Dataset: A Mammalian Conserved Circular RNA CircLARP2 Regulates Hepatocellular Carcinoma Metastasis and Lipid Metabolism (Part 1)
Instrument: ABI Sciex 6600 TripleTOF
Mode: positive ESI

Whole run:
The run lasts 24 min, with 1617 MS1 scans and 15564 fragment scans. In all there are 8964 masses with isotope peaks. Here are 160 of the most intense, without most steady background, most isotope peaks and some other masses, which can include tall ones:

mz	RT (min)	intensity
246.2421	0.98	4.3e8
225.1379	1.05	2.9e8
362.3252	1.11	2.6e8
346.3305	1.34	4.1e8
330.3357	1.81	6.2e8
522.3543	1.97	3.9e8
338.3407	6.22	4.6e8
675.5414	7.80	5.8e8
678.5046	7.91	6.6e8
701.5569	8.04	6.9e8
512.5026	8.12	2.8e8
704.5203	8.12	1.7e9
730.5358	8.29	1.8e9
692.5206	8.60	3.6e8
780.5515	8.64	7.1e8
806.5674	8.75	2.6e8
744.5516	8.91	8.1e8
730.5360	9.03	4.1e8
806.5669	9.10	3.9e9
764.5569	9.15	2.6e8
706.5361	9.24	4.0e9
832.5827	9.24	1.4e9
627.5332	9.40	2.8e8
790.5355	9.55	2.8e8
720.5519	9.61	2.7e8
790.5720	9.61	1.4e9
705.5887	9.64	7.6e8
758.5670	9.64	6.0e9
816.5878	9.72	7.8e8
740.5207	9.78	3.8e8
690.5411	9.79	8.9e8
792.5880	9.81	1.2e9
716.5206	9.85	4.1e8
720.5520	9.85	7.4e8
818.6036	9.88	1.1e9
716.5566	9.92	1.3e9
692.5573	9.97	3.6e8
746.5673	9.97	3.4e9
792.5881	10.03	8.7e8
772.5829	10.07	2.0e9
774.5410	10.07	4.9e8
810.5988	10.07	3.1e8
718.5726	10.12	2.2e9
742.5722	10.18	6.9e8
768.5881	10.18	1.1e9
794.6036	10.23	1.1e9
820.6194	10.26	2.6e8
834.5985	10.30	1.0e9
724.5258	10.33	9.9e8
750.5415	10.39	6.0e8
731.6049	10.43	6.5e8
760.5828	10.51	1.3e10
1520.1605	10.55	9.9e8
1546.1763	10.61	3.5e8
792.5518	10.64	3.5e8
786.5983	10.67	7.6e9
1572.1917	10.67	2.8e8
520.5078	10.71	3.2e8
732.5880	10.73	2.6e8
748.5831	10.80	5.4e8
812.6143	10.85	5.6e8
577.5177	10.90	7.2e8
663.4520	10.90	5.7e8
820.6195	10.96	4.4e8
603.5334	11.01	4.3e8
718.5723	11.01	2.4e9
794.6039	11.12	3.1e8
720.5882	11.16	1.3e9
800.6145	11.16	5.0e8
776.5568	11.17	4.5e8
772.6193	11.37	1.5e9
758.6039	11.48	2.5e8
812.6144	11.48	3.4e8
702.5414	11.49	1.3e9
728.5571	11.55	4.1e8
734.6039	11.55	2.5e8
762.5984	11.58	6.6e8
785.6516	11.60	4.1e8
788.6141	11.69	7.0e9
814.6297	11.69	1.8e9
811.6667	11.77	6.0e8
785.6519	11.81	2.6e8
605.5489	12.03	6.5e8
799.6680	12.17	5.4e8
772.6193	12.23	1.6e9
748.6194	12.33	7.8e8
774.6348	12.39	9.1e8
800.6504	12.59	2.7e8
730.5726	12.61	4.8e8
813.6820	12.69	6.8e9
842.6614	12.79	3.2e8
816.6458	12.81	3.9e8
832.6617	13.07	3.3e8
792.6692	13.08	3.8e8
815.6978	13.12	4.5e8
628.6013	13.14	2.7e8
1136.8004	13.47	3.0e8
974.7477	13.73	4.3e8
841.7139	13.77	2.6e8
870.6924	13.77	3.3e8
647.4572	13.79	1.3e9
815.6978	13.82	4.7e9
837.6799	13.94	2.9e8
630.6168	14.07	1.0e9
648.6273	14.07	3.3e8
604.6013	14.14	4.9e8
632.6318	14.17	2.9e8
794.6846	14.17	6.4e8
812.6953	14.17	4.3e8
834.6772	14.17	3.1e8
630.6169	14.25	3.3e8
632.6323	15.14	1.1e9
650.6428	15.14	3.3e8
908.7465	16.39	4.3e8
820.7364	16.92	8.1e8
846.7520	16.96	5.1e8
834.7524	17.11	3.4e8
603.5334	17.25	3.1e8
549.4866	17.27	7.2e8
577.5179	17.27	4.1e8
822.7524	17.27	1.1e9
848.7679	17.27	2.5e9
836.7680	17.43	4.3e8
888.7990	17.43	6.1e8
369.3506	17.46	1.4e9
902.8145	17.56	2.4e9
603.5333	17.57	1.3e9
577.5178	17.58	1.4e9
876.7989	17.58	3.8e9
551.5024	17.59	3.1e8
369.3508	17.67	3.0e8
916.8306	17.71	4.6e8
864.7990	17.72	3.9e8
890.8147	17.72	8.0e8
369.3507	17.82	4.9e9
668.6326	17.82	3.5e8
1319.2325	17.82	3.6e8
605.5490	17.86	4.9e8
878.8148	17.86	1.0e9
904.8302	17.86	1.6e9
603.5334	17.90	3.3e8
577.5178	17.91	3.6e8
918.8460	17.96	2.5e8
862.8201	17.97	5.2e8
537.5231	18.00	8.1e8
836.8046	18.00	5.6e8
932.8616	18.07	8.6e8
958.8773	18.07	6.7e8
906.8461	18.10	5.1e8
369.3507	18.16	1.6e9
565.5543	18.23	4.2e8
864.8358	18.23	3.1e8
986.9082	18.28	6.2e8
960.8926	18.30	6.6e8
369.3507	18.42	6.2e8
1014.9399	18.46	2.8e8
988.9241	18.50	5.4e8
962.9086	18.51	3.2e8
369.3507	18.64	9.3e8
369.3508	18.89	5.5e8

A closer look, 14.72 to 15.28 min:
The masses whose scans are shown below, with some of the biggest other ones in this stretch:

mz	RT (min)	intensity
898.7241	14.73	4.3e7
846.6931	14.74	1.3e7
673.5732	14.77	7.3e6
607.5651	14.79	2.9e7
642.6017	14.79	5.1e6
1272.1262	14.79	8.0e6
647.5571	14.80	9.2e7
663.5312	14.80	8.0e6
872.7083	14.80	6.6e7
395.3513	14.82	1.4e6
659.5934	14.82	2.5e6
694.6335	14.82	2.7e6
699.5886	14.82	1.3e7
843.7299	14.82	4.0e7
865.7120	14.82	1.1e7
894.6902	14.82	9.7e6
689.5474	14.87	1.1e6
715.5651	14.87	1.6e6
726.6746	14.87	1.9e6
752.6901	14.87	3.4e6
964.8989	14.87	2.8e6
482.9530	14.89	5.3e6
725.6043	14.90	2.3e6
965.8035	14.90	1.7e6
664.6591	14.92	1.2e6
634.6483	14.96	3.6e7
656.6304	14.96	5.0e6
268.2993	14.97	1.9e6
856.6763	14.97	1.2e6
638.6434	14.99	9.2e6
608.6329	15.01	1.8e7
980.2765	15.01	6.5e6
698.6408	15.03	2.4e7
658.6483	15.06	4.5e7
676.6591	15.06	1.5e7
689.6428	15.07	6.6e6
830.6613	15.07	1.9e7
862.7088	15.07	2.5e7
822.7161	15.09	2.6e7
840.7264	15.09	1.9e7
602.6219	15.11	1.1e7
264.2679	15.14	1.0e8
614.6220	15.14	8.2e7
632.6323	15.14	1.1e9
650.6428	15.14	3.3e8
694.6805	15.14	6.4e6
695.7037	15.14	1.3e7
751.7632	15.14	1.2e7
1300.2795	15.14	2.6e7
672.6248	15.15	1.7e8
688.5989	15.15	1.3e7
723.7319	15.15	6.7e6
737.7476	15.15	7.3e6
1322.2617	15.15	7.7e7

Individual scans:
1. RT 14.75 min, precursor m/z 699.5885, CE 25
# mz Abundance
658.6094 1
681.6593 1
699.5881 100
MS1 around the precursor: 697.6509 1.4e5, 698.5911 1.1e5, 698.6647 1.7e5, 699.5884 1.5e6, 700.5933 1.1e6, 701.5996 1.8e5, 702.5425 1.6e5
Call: The ion is C43H80NaO5+. This ion alone may not settle the call.

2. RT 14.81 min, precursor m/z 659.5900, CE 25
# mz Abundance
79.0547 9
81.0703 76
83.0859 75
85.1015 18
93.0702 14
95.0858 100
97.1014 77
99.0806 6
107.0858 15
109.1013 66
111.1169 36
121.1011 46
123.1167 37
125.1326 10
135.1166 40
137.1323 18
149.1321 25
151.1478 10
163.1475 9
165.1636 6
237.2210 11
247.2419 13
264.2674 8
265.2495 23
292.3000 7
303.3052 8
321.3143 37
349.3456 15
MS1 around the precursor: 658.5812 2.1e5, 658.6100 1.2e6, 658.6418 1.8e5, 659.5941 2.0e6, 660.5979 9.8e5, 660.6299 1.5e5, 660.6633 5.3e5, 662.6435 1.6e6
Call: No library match. No formula scored well. Low-mass fragments fit 165.1636 C12H21+, 151.1478 C11H19+, 149.1321 C11H17+, 137.1323 C10H17+, 135.1166 C10H15+, 125.1326 C9H17+, 123.1167 C9H15+, 121.1011 C9H13+, 111.1169 C8H15+, 109.1013 C8H13+, 107.0858 C8H11+, 99.0806 C6H11O+, 97.1014 C7H13+, 95.0858 C7H11+, 93.0702 C7H9+, 85.1015 C6H13+, 83.0859 C6H11+, 81.0703 C6H9+, 79.0547 C6H7+.

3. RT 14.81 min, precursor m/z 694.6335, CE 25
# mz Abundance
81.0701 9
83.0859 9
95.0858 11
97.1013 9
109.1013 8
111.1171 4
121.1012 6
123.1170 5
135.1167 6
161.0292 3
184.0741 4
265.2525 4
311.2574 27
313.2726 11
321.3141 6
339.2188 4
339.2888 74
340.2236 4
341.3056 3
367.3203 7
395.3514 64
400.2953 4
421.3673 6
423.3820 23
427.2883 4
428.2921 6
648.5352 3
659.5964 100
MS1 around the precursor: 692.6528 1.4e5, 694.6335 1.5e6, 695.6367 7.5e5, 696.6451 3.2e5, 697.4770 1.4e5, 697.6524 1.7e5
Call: Fragments are those of a diacylglycerol. Mass fits DG 40:2, C43H80O5, as [M+NH4]+. Only the total of carbons and double bonds is known.
Fragment ions: 659.5964 C43H79O4+ (loss of H2O + NH3); 421.3673 C27H49O3+; 395.3514 C25H47O3+; 367.3203 C23H43O3+; 339.2888 C21H39O3+; 311.2574 C19H35O3+; 265.2525 C18H33O+; 135.1167 C10H15+; 123.1170 C9H15+; 121.1012 C9H13+; 109.1013 C8H13+; 97.1013 C7H13+; 95.0858 C7H11+; 83.0859 C6H11+; 81.0701 C6H9+

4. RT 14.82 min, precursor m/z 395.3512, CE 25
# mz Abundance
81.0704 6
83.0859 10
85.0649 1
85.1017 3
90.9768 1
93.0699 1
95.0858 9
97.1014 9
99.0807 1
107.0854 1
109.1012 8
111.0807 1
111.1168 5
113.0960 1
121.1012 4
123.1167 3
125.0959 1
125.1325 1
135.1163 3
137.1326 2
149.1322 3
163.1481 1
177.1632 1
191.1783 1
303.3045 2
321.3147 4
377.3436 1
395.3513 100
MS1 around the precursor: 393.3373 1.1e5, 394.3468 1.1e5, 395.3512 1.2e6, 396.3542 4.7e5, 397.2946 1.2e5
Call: Elutes with scan 3, whose fragments include this mass, so it may be a piece formed before the scan. From this scan alone: The ion is C25H47O3+. Confidence 1.00.
Fragment ions: 395.3513 C25H47O3+ precursor; 321.3147 C22H41O+ (loss of C3H6O2); 303.3045 C22H39+ (loss of C3H8O3); 177.1632 C13H21+; 163.1481 C12H19+; 149.1322 C11H17+; 137.1326 C10H17+; 135.1163 C10H15+; 125.1325 C9H17+; 125.0959 C8H13O+; 123.1167 C9H15+; 121.1012 C9H13+; 113.0960 C7H13O+; 111.1168 C8H15+; 111.0807 C7H11O+; 109.1012 C8H13+; 107.0854 C8H11+; 99.0807 C6H11O+; 97.1014 C7H13+; 95.0858 C7H11+; 93.0699 C7H9+; 85.1017 C6H13+; 85.0649 C5H9O+; 83.0859 C6H11+; 81.0704 C6H9+

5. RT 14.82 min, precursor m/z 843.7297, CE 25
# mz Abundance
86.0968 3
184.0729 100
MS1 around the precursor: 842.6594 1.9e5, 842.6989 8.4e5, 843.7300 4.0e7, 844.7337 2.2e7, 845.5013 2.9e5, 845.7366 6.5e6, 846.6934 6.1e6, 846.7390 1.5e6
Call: The ion is C49H100N2O6P+. Confidence 0.99.
Fragment ions: 184.0729 C5H15NO4P+

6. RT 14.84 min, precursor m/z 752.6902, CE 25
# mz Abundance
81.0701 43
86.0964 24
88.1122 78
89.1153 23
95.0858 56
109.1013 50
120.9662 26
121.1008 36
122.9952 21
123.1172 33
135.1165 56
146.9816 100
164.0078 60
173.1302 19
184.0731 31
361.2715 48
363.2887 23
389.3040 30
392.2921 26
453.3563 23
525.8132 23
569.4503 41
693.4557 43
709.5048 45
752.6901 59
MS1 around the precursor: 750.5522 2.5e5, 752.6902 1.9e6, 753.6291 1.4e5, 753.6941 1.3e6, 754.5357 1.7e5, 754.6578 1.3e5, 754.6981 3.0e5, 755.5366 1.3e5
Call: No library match. No formula scored well. Low-mass fragments fit 135.1165 C10H15+, 123.1172 C9H15+, 121.1008 C9H13+, 109.1013 C8H13+, 95.0858 C7H11+, 88.1122 C5H14N+, 86.0964 C5H12N+, 81.0701 C6H9+.

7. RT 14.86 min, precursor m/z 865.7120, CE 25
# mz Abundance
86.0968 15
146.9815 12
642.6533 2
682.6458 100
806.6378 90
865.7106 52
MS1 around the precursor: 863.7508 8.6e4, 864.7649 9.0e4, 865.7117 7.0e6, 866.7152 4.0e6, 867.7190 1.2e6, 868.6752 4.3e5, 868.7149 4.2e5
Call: A weak lead: SM 44:1;O2, C49H99N2O6P, [M+Na]+. Confidence 0.60.
Fragment ions: 865.7106 C49H99N2NaO6P+ precursor; 806.6378 C46H90NNaO6P+ (loss of C3H9N); 682.6458 C44H85NNaO2+; 146.9815 C2H5NaO4P+; 86.0968 C5H12N+

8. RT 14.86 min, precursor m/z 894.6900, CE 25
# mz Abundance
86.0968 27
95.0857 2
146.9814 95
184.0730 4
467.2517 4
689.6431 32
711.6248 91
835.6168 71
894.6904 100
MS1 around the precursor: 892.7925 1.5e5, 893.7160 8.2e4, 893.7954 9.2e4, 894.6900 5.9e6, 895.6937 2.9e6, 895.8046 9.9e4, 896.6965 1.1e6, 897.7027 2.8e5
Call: [M+Na]+ of PC 42:1, C50H98NO8P. This ion alone may not settle the call. Confidence 0.93.
Fragment ions: 894.6904 C50H98NNaO8P+ precursor; 835.6168 C47H89NaO8P+ (loss of C3H9N); 711.6248 C45H84NaO4+; 146.9814 C2H5NaO4P+; 86.0968 C5H12N+

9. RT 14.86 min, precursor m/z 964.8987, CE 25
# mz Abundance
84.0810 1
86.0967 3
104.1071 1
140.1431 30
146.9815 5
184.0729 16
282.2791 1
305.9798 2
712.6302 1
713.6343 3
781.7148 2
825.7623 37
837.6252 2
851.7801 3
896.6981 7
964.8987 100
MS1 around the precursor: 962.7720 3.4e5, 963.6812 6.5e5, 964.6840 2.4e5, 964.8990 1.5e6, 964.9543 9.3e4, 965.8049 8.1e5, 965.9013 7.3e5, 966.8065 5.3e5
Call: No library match. No formula scored well. Low-mass fragments fit 140.1431 C9H18N+, 86.0967 C5H12N+.

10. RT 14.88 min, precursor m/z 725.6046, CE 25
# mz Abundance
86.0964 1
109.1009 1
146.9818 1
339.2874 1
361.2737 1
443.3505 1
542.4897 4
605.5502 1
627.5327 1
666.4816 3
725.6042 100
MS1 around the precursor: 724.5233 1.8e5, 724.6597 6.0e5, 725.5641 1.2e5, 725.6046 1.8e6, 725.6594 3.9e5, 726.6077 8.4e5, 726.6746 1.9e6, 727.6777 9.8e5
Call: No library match. No formula scored well. Low-mass fragments fit 109.1009 C8H13+, 86.0964 C5H12N+.

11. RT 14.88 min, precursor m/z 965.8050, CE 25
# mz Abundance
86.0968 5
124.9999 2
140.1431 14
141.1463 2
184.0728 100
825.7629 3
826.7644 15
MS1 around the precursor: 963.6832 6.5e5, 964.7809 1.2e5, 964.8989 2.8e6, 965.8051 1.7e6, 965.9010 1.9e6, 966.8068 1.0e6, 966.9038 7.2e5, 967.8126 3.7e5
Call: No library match. No formula scored well. Low-mass fragments fit 140.1431 C9H18N+, 86.0968 C5H12N+. The spectrum may be mixed.

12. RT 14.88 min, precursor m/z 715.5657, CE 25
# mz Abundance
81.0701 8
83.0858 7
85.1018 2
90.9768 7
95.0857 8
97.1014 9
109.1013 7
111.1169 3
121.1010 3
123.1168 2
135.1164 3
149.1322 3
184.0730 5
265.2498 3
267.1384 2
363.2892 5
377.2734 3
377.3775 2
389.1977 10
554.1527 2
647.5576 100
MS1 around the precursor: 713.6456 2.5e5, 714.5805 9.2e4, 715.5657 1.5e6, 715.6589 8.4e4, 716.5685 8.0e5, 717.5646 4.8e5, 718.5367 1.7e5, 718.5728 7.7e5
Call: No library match. No formula scored well. Low-mass fragments fit 109.1013 C8H13+, 97.1014 C7H13+, 95.0857 C7H11+, 83.0858 C6H11+, 81.0701 C6H9+.

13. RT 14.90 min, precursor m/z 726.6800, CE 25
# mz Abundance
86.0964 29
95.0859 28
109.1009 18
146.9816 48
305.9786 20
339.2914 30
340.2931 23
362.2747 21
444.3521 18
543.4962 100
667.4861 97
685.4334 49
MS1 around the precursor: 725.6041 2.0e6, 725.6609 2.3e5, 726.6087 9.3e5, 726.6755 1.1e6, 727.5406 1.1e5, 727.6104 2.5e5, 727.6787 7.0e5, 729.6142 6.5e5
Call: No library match. No formula scored well. Low-mass fragments fit 109.1009 C8H13+, 95.0859 C7H11+, 86.0964 C5H12N+.

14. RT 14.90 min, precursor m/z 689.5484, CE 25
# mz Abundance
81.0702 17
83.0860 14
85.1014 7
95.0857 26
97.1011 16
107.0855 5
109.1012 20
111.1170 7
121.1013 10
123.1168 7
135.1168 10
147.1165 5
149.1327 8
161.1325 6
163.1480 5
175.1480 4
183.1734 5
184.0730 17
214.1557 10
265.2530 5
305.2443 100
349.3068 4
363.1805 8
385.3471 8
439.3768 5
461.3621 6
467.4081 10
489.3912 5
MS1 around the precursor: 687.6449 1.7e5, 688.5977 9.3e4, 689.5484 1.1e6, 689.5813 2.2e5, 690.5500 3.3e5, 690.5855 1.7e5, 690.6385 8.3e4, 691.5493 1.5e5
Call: Tentative composition C41H78KO5+. This ion alone may not settle the call. Confidence 0.69.
Fragment ions: 265.2530 C18H33O+; 175.1480 C13H19+; 163.1480 C12H19+; 161.1325 C12H17+; 149.1327 C11H17+; 147.1165 C11H15+; 135.1168 C10H15+; 123.1168 C9H15+; 121.1013 C9H13+; 111.1170 C8H15+; 109.1012 C8H13+; 107.0855 C8H11+; 97.1011 C7H13+; 95.0857 C7H11+; 85.1014 C6H13+; 83.0860 C6H11+; 81.0702 C6H9+

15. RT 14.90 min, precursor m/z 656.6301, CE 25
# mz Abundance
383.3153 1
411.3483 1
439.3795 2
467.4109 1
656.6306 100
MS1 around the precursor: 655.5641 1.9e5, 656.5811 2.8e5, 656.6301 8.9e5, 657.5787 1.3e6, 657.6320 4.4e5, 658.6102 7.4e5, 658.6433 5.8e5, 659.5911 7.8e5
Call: The ion is C42H83NNaO2+. This ion alone may not settle the call.

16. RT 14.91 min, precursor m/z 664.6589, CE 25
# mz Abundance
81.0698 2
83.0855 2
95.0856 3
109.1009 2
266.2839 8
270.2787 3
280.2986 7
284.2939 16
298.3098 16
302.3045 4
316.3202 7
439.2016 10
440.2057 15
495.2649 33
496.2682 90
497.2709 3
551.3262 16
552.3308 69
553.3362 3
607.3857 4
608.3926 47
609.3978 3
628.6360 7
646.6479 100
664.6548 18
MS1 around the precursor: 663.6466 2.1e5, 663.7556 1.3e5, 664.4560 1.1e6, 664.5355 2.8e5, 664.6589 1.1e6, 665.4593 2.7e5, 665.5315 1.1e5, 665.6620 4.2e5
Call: The ion is C43H86NO3+. Some main peaks are unassigned, so the spectrum may be mixed. The spectrum may be mixed.

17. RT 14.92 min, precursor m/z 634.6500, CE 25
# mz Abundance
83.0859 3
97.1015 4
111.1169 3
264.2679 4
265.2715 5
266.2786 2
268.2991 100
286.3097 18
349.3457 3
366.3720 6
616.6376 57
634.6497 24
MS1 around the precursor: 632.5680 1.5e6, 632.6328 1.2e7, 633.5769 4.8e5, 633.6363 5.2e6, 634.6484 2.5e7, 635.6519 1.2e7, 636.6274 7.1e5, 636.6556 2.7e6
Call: Likely formula C42H83NO2 ([M+H]+, ion C42H84NO2+). Confidence 0.99.
Fragment ions: 634.6497 C42H84NO2+ precursor; 616.6376 C42H82NO+ (loss of H2O); 286.3097 C18H40NO+; 268.2991 C18H38N+; 97.1015 C7H13+

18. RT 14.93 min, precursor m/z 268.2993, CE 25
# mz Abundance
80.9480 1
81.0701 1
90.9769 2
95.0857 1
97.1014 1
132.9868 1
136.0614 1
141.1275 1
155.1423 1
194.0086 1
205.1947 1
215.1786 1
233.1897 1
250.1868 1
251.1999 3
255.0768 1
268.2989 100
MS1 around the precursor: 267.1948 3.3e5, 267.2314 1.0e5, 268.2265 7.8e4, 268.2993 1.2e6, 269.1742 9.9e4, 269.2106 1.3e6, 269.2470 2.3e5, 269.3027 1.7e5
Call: Comes out with scan 17, which has this ion among its fragments, so it may be a piece broken off in the ion source. From this scan alone: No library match. No formula scored well. Low-mass fragments fit 97.1014 C7H13+.

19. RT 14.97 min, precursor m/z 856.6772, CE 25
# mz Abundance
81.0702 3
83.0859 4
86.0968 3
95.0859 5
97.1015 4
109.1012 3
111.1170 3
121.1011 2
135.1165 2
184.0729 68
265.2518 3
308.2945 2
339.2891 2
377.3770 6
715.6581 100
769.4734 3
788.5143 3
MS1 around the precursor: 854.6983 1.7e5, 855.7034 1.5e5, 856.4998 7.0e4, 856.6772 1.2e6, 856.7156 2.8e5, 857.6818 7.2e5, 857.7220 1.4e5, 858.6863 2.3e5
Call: The ion is C49H95NO8P+.

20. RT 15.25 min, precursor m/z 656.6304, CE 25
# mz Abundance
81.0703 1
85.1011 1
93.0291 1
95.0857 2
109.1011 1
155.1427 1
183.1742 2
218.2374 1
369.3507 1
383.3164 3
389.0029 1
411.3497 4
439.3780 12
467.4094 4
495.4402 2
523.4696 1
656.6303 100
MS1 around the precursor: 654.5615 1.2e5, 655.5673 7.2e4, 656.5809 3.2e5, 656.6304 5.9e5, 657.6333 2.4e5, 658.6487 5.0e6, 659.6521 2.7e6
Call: This mass peaks at the same time as that of scan 17, and the two masses fit one molecule, C42H83NO2, as [M+H]+ there and [M+Na]+ here. So this ion is probably C42H83NNaO2+.

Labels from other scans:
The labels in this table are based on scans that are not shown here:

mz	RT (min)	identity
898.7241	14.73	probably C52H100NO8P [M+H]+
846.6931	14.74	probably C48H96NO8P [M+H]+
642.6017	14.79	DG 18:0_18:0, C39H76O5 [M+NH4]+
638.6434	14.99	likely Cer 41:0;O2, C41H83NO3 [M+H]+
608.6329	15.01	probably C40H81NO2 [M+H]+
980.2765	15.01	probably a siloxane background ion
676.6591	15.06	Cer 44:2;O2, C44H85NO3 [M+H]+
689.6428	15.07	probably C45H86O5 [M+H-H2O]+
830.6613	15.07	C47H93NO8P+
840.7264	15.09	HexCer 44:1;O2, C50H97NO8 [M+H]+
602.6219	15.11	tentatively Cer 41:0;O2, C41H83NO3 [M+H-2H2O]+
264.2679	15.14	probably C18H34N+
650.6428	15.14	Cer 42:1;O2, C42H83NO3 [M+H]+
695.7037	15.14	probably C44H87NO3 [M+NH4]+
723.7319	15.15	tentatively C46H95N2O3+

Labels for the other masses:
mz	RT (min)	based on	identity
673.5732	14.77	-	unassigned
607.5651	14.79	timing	probably [M+H-H2O]+ of the molecule that gives 642.6017 (DG 18:0_18:0)
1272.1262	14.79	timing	probably [2M+Na]+ of the molecule that gives 642.6017 (DG 18:0_18:0)
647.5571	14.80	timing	probably [M+Na]+ of the molecule that gives 642.6017 (DG 18:0_18:0)
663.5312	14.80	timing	probably [M+K]+ of the molecule that gives 642.6017 (DG 18:0_18:0)
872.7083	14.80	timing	probably [M+H]+ of the molecule that gives 894.6902 (likely PC 42:1)
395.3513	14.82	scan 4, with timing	C25H47O3+, probably an in-source fragment of the molecule that gives 694.6335 (DG 40:2)
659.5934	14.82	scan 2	unassigned
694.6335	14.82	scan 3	DG 40:2, C43H80O5 [M+NH4]+
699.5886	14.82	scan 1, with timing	probably [M+Na]+ of the molecule that gives 694.6335 (DG 40:2)
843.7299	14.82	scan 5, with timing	probably [M+H]+ of the molecule that gives 865.7120 (tentatively SM 44:1;O2)
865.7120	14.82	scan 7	tentatively SM 44:1;O2, C49H99N2O6P [M+Na]+
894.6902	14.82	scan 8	likely PC 42:1, C50H98NO8P [M+Na]+
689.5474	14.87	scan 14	tentatively C41H78KO5+
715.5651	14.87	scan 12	unassigned
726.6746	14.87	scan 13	unassigned
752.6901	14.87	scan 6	unassigned
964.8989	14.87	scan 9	unassigned
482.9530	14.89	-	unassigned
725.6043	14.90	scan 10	unassigned
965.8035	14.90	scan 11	unassigned
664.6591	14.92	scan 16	probably C43H86NO3+ (the spectrum may be mixed)
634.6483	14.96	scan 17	probably C42H83NO2 [M+H]+
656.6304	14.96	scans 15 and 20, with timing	probably [M+Na]+ of the molecule that gives 634.6483 (C42H83NO2)
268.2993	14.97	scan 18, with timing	probably an in-source fragment of the molecule that gives 634.6483 (C42H83NO2)
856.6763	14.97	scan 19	probably C49H95NO8P+
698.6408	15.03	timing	probably [M+Na]+ of the molecule that gives 676.6591 (Cer 44:2;O2)
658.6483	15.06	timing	probably [M+H-H2O]+ of the molecule that gives 676.6591 (Cer 44:2;O2)
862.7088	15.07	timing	probably [M+Na]+ of the molecule that gives 840.7264 (HexCer 44:1;O2)
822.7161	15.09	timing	probably [M+H-H2O]+ of the molecule that gives 840.7264 (HexCer 44:1;O2)
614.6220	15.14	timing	probably [M+H-2H2O]+ of the molecule that gives 650.6428 (Cer 42:1;O2)
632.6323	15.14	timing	probably [M+H-H2O]+ of the molecule that gives 650.6428 (Cer 42:1;O2)
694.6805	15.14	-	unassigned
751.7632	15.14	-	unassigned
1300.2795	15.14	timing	probably [2M+H]+ of the molecule that gives 650.6428 (Cer 42:1;O2)
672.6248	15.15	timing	probably [M+Na]+ of the molecule that gives 650.6428 (Cer 42:1;O2)
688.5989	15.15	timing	probably [M+K]+ of the molecule that gives 650.6428 (Cer 42:1;O2)
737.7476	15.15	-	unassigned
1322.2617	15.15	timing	probably [2M+Na]+ of the molecule that gives 650.6428 (Cer 42:1;O2)

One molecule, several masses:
- At 14.79 min, 5 masses probably come from one molecule, DG 18:0_18:0 (C39H76O5): 642.6017 [M+NH4]+, 647.5571 [M+Na]+, 663.5312 [M+K]+, 607.5651 [M+H-H2O]+ and 1272.1262 [2M+Na]+.
- At 14.82 min, 2 masses probably come from one molecule, likely PC 42:1 (C50H98NO8P): 894.6902 [M+Na]+ and 872.7083 [M+H]+.
- At 14.82 min, 3 masses probably come from one molecule, DG 40:2 (C43H80O5): 694.6335 [M+NH4]+, 699.5886 [M+Na]+ and 395.3513 fragment.
- At 14.82 min, 2 masses probably come from one molecule, tentatively SM 44:1;O2 (C49H99N2O6P): 865.7120 [M+Na]+ and 843.7299 [M+H]+.
- At 14.96 min, 3 masses probably come from one molecule, C42H83NO2: 634.6483 [M+H]+, 656.6304 [M+Na]+ and 268.2993 fragment.
- At 15.06 min, 3 masses probably come from one molecule, Cer 44:2;O2 (C44H85NO3): 676.6591 [M+H]+, 698.6408 [M+Na]+ and 658.6483 [M+H-H2O]+.
- At 15.09 min, 3 masses probably come from one molecule, HexCer 44:1;O2 (C50H97NO8): 840.7264 [M+H]+, 862.7088 [M+Na]+ and 822.7161 [M+H-H2O]+.
- At 15.14 min, 7 masses probably come from one molecule, Cer 42:1;O2 (C42H83NO3): 650.6428 [M+H]+, 672.6248 [M+Na]+, 688.5989 [M+K]+, 632.6323 [M+H-H2O]+, 614.6220 [M+H-2H2O]+, 1300.2795 [2M+H]+ and 1322.2617 [2M+Na]+.